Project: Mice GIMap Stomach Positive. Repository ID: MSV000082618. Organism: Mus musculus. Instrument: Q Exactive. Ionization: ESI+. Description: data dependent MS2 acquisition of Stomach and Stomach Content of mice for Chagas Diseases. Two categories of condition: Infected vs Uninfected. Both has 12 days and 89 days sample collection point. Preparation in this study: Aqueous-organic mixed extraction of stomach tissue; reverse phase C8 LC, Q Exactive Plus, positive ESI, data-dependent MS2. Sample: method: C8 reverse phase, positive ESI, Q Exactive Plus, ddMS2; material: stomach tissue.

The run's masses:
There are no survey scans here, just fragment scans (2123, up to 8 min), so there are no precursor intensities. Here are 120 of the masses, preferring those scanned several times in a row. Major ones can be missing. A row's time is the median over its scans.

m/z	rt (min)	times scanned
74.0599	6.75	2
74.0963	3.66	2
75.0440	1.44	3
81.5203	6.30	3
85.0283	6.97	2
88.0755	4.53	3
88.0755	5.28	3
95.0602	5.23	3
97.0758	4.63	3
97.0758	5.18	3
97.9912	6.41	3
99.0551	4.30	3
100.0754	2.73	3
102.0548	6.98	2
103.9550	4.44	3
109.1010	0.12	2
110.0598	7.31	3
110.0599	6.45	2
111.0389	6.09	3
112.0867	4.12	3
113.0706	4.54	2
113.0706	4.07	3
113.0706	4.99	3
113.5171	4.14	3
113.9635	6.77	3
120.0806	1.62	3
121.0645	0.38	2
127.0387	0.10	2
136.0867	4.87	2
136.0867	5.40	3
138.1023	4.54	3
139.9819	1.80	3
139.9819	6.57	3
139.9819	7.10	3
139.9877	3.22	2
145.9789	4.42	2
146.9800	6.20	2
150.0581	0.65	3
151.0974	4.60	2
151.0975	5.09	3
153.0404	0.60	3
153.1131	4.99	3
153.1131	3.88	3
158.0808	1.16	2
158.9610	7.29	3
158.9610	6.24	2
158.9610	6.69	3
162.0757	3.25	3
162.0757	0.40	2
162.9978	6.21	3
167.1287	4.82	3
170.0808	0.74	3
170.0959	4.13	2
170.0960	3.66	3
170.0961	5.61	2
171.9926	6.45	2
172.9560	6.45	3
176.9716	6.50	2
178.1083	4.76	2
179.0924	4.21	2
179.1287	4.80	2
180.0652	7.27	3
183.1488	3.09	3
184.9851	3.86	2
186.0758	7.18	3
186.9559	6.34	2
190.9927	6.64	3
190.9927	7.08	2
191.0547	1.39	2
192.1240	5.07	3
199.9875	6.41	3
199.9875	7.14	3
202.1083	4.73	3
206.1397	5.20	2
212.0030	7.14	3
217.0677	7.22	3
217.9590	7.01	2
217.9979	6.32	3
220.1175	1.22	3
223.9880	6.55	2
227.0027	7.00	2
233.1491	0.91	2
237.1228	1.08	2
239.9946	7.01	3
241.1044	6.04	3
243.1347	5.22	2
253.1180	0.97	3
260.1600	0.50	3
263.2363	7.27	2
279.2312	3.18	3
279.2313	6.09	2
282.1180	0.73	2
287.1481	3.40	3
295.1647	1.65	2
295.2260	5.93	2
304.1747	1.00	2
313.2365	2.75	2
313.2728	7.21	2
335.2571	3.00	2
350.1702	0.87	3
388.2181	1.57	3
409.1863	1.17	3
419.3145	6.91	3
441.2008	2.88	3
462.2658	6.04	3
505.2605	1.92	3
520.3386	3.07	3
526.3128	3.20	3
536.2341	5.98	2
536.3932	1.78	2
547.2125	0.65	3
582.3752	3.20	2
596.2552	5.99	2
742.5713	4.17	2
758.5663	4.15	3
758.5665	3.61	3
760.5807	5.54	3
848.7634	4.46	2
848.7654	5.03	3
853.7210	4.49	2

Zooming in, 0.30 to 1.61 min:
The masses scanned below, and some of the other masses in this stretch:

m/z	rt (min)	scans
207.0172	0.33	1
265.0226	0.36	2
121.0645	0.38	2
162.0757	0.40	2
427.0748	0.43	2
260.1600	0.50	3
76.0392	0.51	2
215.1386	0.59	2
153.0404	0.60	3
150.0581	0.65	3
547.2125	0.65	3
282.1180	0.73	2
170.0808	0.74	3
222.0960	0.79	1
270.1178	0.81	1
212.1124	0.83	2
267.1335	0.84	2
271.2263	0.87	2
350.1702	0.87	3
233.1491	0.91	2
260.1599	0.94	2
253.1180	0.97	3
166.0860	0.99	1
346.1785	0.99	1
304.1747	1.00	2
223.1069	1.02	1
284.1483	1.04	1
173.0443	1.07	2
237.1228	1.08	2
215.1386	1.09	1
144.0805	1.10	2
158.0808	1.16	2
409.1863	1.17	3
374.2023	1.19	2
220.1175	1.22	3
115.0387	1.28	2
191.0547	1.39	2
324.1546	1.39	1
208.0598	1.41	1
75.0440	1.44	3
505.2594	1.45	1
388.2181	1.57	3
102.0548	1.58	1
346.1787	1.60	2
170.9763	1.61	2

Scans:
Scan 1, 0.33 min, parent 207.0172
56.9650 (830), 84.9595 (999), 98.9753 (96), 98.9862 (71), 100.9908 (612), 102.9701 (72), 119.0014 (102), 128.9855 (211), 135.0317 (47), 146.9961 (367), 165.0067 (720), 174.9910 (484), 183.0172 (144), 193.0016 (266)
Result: Reads as calcium adduct ion (CaC6H10NO3Na+). Confidence 0.79.

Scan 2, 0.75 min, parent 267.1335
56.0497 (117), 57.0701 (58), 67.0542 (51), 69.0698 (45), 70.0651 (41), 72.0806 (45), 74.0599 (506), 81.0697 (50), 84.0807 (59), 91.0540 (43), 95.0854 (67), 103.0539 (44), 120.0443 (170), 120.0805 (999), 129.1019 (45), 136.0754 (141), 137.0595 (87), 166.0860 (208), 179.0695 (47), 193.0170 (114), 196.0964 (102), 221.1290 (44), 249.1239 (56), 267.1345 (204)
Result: Formula C13H18N2O4, ion [M+H]+. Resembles H-Thr-Phe-OH (CC(O)C(N)C(=O)NC(Cc1ccccc1)C(=O)O) but not peak for peak; possibly an isomer. Compound class: Organic acids and derivatives > Carboxylic acids and derivatives.
Peaks: 56.0497 C3H6N+ | 69.0698 C5H9+ | 70.0651 C4H8N+ | 72.0806 C4H10N+ | 74.0599 C3H8NO+ | 84.0807 C5H10N+ | 91.0540 C7H7+ | 120.0805 C8H10N+ | 129.1019 C6H13N2O+ | 136.0754 C8H10NO+ | 137.0595 C8H9O2+ | 166.0860 C9H12NO2+ | 179.0695 C10H11O3+ | 221.1290 C12H17N2O2+ | 249.1239 C13H17N2O3+ | 267.1345 C13H19N2O4+ (precursor)

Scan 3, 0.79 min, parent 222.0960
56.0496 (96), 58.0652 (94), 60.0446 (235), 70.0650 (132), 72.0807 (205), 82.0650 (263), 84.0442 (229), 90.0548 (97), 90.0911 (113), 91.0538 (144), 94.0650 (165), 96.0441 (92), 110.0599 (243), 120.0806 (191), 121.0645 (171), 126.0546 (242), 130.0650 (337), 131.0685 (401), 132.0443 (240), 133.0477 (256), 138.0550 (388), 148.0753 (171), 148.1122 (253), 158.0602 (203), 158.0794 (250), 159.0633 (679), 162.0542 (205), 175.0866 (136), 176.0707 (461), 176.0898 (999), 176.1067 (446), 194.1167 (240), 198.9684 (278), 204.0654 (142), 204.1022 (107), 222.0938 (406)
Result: Tentative composition C8H16NO6+. Another ion of the same compound would help confirm this.

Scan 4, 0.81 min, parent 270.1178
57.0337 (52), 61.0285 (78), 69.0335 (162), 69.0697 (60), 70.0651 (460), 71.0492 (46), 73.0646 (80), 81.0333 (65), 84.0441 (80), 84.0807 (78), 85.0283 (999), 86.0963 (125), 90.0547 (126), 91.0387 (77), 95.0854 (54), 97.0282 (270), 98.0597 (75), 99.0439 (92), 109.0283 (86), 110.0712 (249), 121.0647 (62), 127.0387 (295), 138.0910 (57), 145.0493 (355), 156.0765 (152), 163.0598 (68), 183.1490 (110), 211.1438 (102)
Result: Tentative composition C9H20NO8+. Confidence 0.69.
Peaks: 57.0337 C3H5O+ | 61.0285 C2H5O2+ | 69.0335 C4H5O+ | 69.0697 C5H9+ | 71.0492 C4H7O+ | 73.0646 C4H9O+ | 81.0333 C5H5O+ | 85.0283 C4H5O2+ | 91.0387 C3H7O3+ | 95.0854 C7H11+ | 97.0282 C5H5O2+ | 99.0439 C5H7O2+ | 109.0283 C6H5O2+ | 121.0647 C8H9O+ | 127.0387 C6H7O3+ | 145.0493 C6H9O4+ | 163.0598 C6H11O5+

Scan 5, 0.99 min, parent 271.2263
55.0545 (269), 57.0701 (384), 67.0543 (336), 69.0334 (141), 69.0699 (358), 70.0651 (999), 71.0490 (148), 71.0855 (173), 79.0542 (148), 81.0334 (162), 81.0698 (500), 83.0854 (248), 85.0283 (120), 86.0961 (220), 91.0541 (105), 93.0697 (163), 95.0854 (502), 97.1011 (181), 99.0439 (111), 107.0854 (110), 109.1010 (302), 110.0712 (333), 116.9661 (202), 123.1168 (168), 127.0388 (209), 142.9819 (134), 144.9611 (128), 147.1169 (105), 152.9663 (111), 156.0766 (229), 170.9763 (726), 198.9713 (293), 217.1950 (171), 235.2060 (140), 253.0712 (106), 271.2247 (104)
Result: Neutral losses: 2 H2O to 235.2060, 3 H2O to 217.1950. Small ions: 123.1168 C9H15+, 109.1010 C8H13+, 99.0439 C5H7O2+, 97.1011 C7H13+, 95.0854 C7H11+, 85.0283 C4H5O2+, 83.0854 C6H11+, 81.0698 C6H9+, 71.0855 C5H11+, 71.0490 C4H7O+, 70.0651 C4H8N+, 69.0699 C5H9+, 69.0334 C4H5O+, 67.0543 C5H7+, 57.0701 C4H9+, 55.0545 C4H7+. Possible markers: 70.0651 (proline immonium).

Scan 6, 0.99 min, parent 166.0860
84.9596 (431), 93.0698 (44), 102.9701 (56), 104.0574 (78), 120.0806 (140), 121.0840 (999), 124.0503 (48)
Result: Tentative composition C9H12NO2+. Possibly formed in the source. Some main peaks are unassigned, so the spectrum may be mixed.

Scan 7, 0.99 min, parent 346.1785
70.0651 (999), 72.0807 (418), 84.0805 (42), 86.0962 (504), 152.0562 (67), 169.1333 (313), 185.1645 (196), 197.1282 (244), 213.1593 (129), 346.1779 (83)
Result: [M+H]+ of C15H27N3O4S; probably Pro-Val-Met, CSCCC(NC(=O)C(NC(=O)C1CCCN1)C(C)C)C(=O)O or a near isomer. Confidence 0.71. Likely class: Carboxylic acids and derivatives.
Peaks: 70.0651 C4H8N+ | 72.0807 C4H10N+ | 84.0805 C5H10N+ | 86.0962 C5H12N+ | 169.1333 C9H17N2O+ | 185.1645 C10H21N2O+ | 197.1282 C10H17N2O2+ | 213.1593 C11H21N2O2+ | 346.1779 C15H28N3O4S+ (precursor)

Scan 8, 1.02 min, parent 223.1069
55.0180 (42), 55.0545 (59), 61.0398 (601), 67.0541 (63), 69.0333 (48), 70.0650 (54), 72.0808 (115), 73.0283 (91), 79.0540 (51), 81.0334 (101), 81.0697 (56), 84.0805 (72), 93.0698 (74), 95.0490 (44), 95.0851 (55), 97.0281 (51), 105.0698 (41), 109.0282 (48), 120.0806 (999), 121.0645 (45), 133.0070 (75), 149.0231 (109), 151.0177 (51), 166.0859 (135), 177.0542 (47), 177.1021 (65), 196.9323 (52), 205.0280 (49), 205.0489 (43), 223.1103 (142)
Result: [M+H]+ of C11H14N2O3; probably Glycyl-phenylalanine, NCC(=O)NC(Cc1ccccc1)C(=O)O or a near isomer. Confidence 0.81. Likely class: Carboxylic acids and derivatives.
Peaks: 55.0180 C3H3O+ | 55.0545 C4H7+ | 67.0541 C5H7+ | 69.0333 C4H5O+ | 70.0650 C4H8N+ | 72.0808 C4H10N+ | 73.0283 C3H5O2+ | 79.0540 C6H7+ | 81.0334 C5H5O+ | 81.0697 C6H9+ | 84.0805 C5H10N+ | 93.0698 C7H9+ | 95.0490 C6H7O+ | 95.0851 C7H11+ | 97.0281 C5H5O2+ | 105.0698 C8H9+ | 109.0282 C6H5O2+ | 120.0806 C8H10N+ | 121.0645 C8H9O+ | 149.0231 C8H5O3+ | 166.0859 C9H12NO2+ | 177.0542 C10H9O3+ | 177.1021 C10H13N2O+

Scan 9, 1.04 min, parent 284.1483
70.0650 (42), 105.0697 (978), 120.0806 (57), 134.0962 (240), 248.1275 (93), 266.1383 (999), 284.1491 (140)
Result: Ion C14H22NO5+, likely [M+H]+ of C14H21NO5; structure open. Confidence 0.96.
Peaks: 70.0650 C4H8N+ | 105.0697 C8H9+ | 120.0806 C8H10N+ | 134.0962 C9H12N+ | 248.1275 C14H18NO3+ | 266.1383 C14H20NO4+ | 284.1491 C14H22NO5+ (precursor)

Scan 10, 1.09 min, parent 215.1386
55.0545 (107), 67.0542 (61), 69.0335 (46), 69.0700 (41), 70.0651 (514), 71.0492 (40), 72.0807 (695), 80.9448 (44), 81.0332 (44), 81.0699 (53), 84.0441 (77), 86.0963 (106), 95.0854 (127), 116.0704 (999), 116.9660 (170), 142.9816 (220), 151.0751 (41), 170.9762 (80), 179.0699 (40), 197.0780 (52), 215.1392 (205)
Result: Ion C10H19N2O3+, likely [M+H]+ of C10H18N2O3; structure open. Confidence 0.93. Likely class: Carboxylic acids and derivatives.
Peaks: 55.0545 C4H7+ | 67.0542 C5H7+ | 69.0335 C4H5O+ | 69.0700 C5H9+ | 70.0651 C4H8N+ | 71.0492 C4H7O+ | 72.0807 C4H10N+ | 81.0332 C5H5O+ | 81.0699 C6H9+ | 84.0441 C4H6NO+ | 86.0963 C5H12N+ | 95.0854 C7H11+ | 116.0704 C5H10NO2+ | 151.0751 C9H11O2+ | 215.1392 C10H19N2O3+ (precursor)

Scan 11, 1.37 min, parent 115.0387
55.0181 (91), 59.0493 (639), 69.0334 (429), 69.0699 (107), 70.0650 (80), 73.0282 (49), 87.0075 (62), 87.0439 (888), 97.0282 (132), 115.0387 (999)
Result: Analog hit: 4-Hydroxy-6-methyl-2-pyrone | Cc1cc(O)cc(=O)o1 | [M+H]+ | delta -12.0000 | -C. Formula C5H6O3, [M+H]+. The link is tentative.
Peaks: 55.0181 C3H3O+ | 59.0493 C3H7O+ | 69.0334 C4H5O+ | 73.0282 C3H5O2+ | 87.0075 C3H3O3+ | 87.0439 C4H7O2+ | 97.0282 C5H5O2+ | 115.0387 C5H7O3+ (precursor)

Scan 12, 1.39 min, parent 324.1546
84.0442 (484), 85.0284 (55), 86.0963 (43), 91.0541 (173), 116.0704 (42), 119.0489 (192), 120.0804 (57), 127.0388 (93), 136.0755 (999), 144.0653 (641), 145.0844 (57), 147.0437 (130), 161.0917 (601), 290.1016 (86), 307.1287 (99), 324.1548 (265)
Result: Ion C15H22N3O5+, likely [M+H]+ of C15H21N3O5; structure open. Confidence 0.95. Likely class: Carboxylic acids and derivatives.
Candidates for C15H21N3O5 [M+H]+, with the chance of each: COC(=O)C(CCC(N)=O)NC(=O)C(N)Cc1ccc(O)cc1 (in silico): 0.09 | Ala-Ala-Tyr, CC(N)C(=O)NC(C)C(=O)NC(Cc1ccc(O)cc1)C(=O)O: 0.08 | something else: 0.83
Peaks: 84.0442 C4H6NO+ | 85.0284 C4H5O2+ | 86.0963 C5H12N+ | 91.0541 C7H7+ | 116.0704 C5H10NO2+ | 119.0489 C8H7O+ | 120.0804 C8H10N+ | 127.0388 C6H7O3+ | 136.0755 C8H10NO+ | 144.0653 C6H10NO3+ | 147.0437 C9H7O2+ | 161.0917 C6H13N2O3+ | 307.1287 C15H19N2O5+ | 324.1548 C15H22N3O5+ (precursor)

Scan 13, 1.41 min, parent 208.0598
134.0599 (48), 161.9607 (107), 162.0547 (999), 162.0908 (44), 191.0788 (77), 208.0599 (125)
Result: Ion C10H10NO4+, likely [M+H]+ of C10H9NO4; structure open. This scan alone may not settle the call. Confidence 0.91.
Candidates for C10H9NO4 [M+H]+, with the chance of each: 2-(6-hydroxy-2-oxo-1,3-dihydroindol-3-yl)acetic acid, O=C(O)CC1C(=O)Nc2cc(O)ccc21: 0.14 | 2-(5-hydroxy-2-oxo-1,3-dihydroindol-3-yl)acetic acid, O=C(O)CC1C(=O)Nc2ccc(O)cc21 (in silico): 0.06 | 2-(7-hydroxy-2-oxo-1,3-dihydroindol-3-yl)acetic acid, O=C(O)CC1C(=O)Nc2c(O)cccc21: 0.04 | something else: 0.76
Peaks: 134.0599 C8H8NO+ | 162.0547 C9H8NO2+ | 208.0599 C10H10NO4+ (precursor)

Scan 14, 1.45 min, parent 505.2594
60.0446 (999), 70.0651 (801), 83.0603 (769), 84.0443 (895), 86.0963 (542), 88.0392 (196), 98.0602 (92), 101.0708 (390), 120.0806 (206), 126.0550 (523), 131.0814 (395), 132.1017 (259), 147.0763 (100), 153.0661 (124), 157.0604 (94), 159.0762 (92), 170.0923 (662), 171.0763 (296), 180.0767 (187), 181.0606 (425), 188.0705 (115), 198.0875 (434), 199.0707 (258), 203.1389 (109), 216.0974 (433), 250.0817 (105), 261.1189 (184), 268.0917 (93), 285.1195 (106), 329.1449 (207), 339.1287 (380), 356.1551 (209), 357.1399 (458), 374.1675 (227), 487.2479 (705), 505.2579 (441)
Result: Ion C20H37N6O9+, likely [M+H]+ of C20H36N6O9; structure open. Confidence 0.98.
Candidates for C20H36N6O9 [M+H]+, with the chance of each: CC(C)CC(NC(=O)C(C)NC(=O)C(CO)NC(=O)C(CO)NC(=O)C(N)CCC(N)=O)C(=O)O (in silico): 0.15 | something else: 0.85
Peaks: 60.0446 C2H6NO+ | 70.0651 C4H8N+ | 83.0603 C4H7N2+ | 84.0443 C4H6NO+ | 86.0963 C5H12N+ | 88.0392 C3H6NO2+ | 98.0602 C5H8NO+ | 101.0708 C4H9N2O+ | 120.0806 C8H10N+ | 126.0550 C6H8NO2+ | 131.0814 C5H11N2O2+ | 132.1017 C6H14NO2+ | 147.0763 C5H11N2O3+ | 153.0661 C7H9N2O2+ | 157.0604 C6H9N2O3+ | 159.0762 C6H11N2O3+ | 170.0923 C7H12N3O2+ | 171.0763 C7H11N2O3+ | 180.0767 C8H10N3O2+ | 181.0606 C8H9N2O3+ | 188.0705 C11H10NO2+ | 198.0875 C8H12N3O3+ | 199.0707 C8H11N2O4+ | 203.1389 C9H19N2O3+ | 216.0974 C8H14N3O4+ | 250.0817 C11H12N3O4+ | 261.1189 C9H17N4O5+ | 268.0917 C11H14N3O5+ | 285.1195 C11H17N4O5+ | 329.1449 C13H21N4O6+ | 356.1551 C14H22N5O6+ | 357.1399 C14H21N4O7+ | 505.2579 C20H37N6O9+ (precursor)

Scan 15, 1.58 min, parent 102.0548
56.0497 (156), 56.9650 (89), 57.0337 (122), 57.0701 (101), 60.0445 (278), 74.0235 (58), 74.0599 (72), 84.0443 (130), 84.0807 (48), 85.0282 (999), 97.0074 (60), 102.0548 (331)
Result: Ion formula C4H8NO2+; adduct and structure open. Confidence 0.92.
Peaks: 56.0497 C3H6N+ | 57.0337 C3H5O+ | 60.0445 C2H6NO+ | 74.0235 C2H4NO2+ | 74.0599 C3H8NO+ | 84.0443 C4H6NO+ | 85.0282 C4H5O2+ | 102.0548 C4H8NO2+ (precursor)

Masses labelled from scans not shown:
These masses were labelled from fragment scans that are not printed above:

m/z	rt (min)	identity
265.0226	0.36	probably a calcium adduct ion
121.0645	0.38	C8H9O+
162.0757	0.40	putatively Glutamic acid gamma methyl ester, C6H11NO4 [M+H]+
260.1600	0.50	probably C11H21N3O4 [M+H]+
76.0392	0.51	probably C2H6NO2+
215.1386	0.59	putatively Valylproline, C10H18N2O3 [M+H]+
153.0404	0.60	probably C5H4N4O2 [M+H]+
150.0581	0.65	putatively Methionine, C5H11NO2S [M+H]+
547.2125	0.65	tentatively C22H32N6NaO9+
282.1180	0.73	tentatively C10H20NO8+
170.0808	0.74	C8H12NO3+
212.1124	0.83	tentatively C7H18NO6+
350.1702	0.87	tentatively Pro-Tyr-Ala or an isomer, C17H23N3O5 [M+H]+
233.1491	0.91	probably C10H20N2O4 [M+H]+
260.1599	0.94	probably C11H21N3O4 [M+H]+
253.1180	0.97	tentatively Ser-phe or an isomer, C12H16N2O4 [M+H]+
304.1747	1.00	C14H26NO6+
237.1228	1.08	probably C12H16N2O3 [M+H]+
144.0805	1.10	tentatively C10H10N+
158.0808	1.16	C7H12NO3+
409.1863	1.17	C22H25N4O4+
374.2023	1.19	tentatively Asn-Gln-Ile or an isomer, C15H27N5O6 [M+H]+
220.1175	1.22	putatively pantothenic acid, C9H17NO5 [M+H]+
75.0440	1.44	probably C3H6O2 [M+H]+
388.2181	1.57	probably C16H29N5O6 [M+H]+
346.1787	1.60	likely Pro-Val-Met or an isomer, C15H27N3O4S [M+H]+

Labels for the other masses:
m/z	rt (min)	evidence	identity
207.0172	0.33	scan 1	probably a calcium adduct ion
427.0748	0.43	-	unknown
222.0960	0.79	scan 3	tentatively C8H16NO6+
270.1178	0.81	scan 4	tentatively C9H20NO8+
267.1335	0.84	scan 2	tentatively H-Thr-Phe-OH or an isomer, C13H18N2O4 [M+H]+
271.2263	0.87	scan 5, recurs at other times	unknown (perhaps background, or a peak's tail)
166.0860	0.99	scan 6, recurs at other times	tentatively C9H12NO2+ (the spectrum may be mixed) (perhaps background, or a peak's tail)
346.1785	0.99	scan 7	likely Pro-Val-Met or an isomer, C15H27N3O4S [M+H]+
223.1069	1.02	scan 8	likely Glycyl-phenylalanine or an isomer, C11H14N2O3 [M+H]+
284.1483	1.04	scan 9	probably C14H21NO5 [M+H]+
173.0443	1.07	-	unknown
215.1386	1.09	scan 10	probably C10H18N2O3 [M+H]+
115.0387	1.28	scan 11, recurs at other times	probably C5H6O3 [M+H]+ (perhaps background, or a peak's tail)
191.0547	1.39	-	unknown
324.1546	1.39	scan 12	probably C15H21N3O5 [M+H]+
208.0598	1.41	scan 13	probably C10H9NO4 [M+H]+
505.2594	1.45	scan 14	probably C20H36N6O9 [M+H]+
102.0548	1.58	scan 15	C4H8NO2+
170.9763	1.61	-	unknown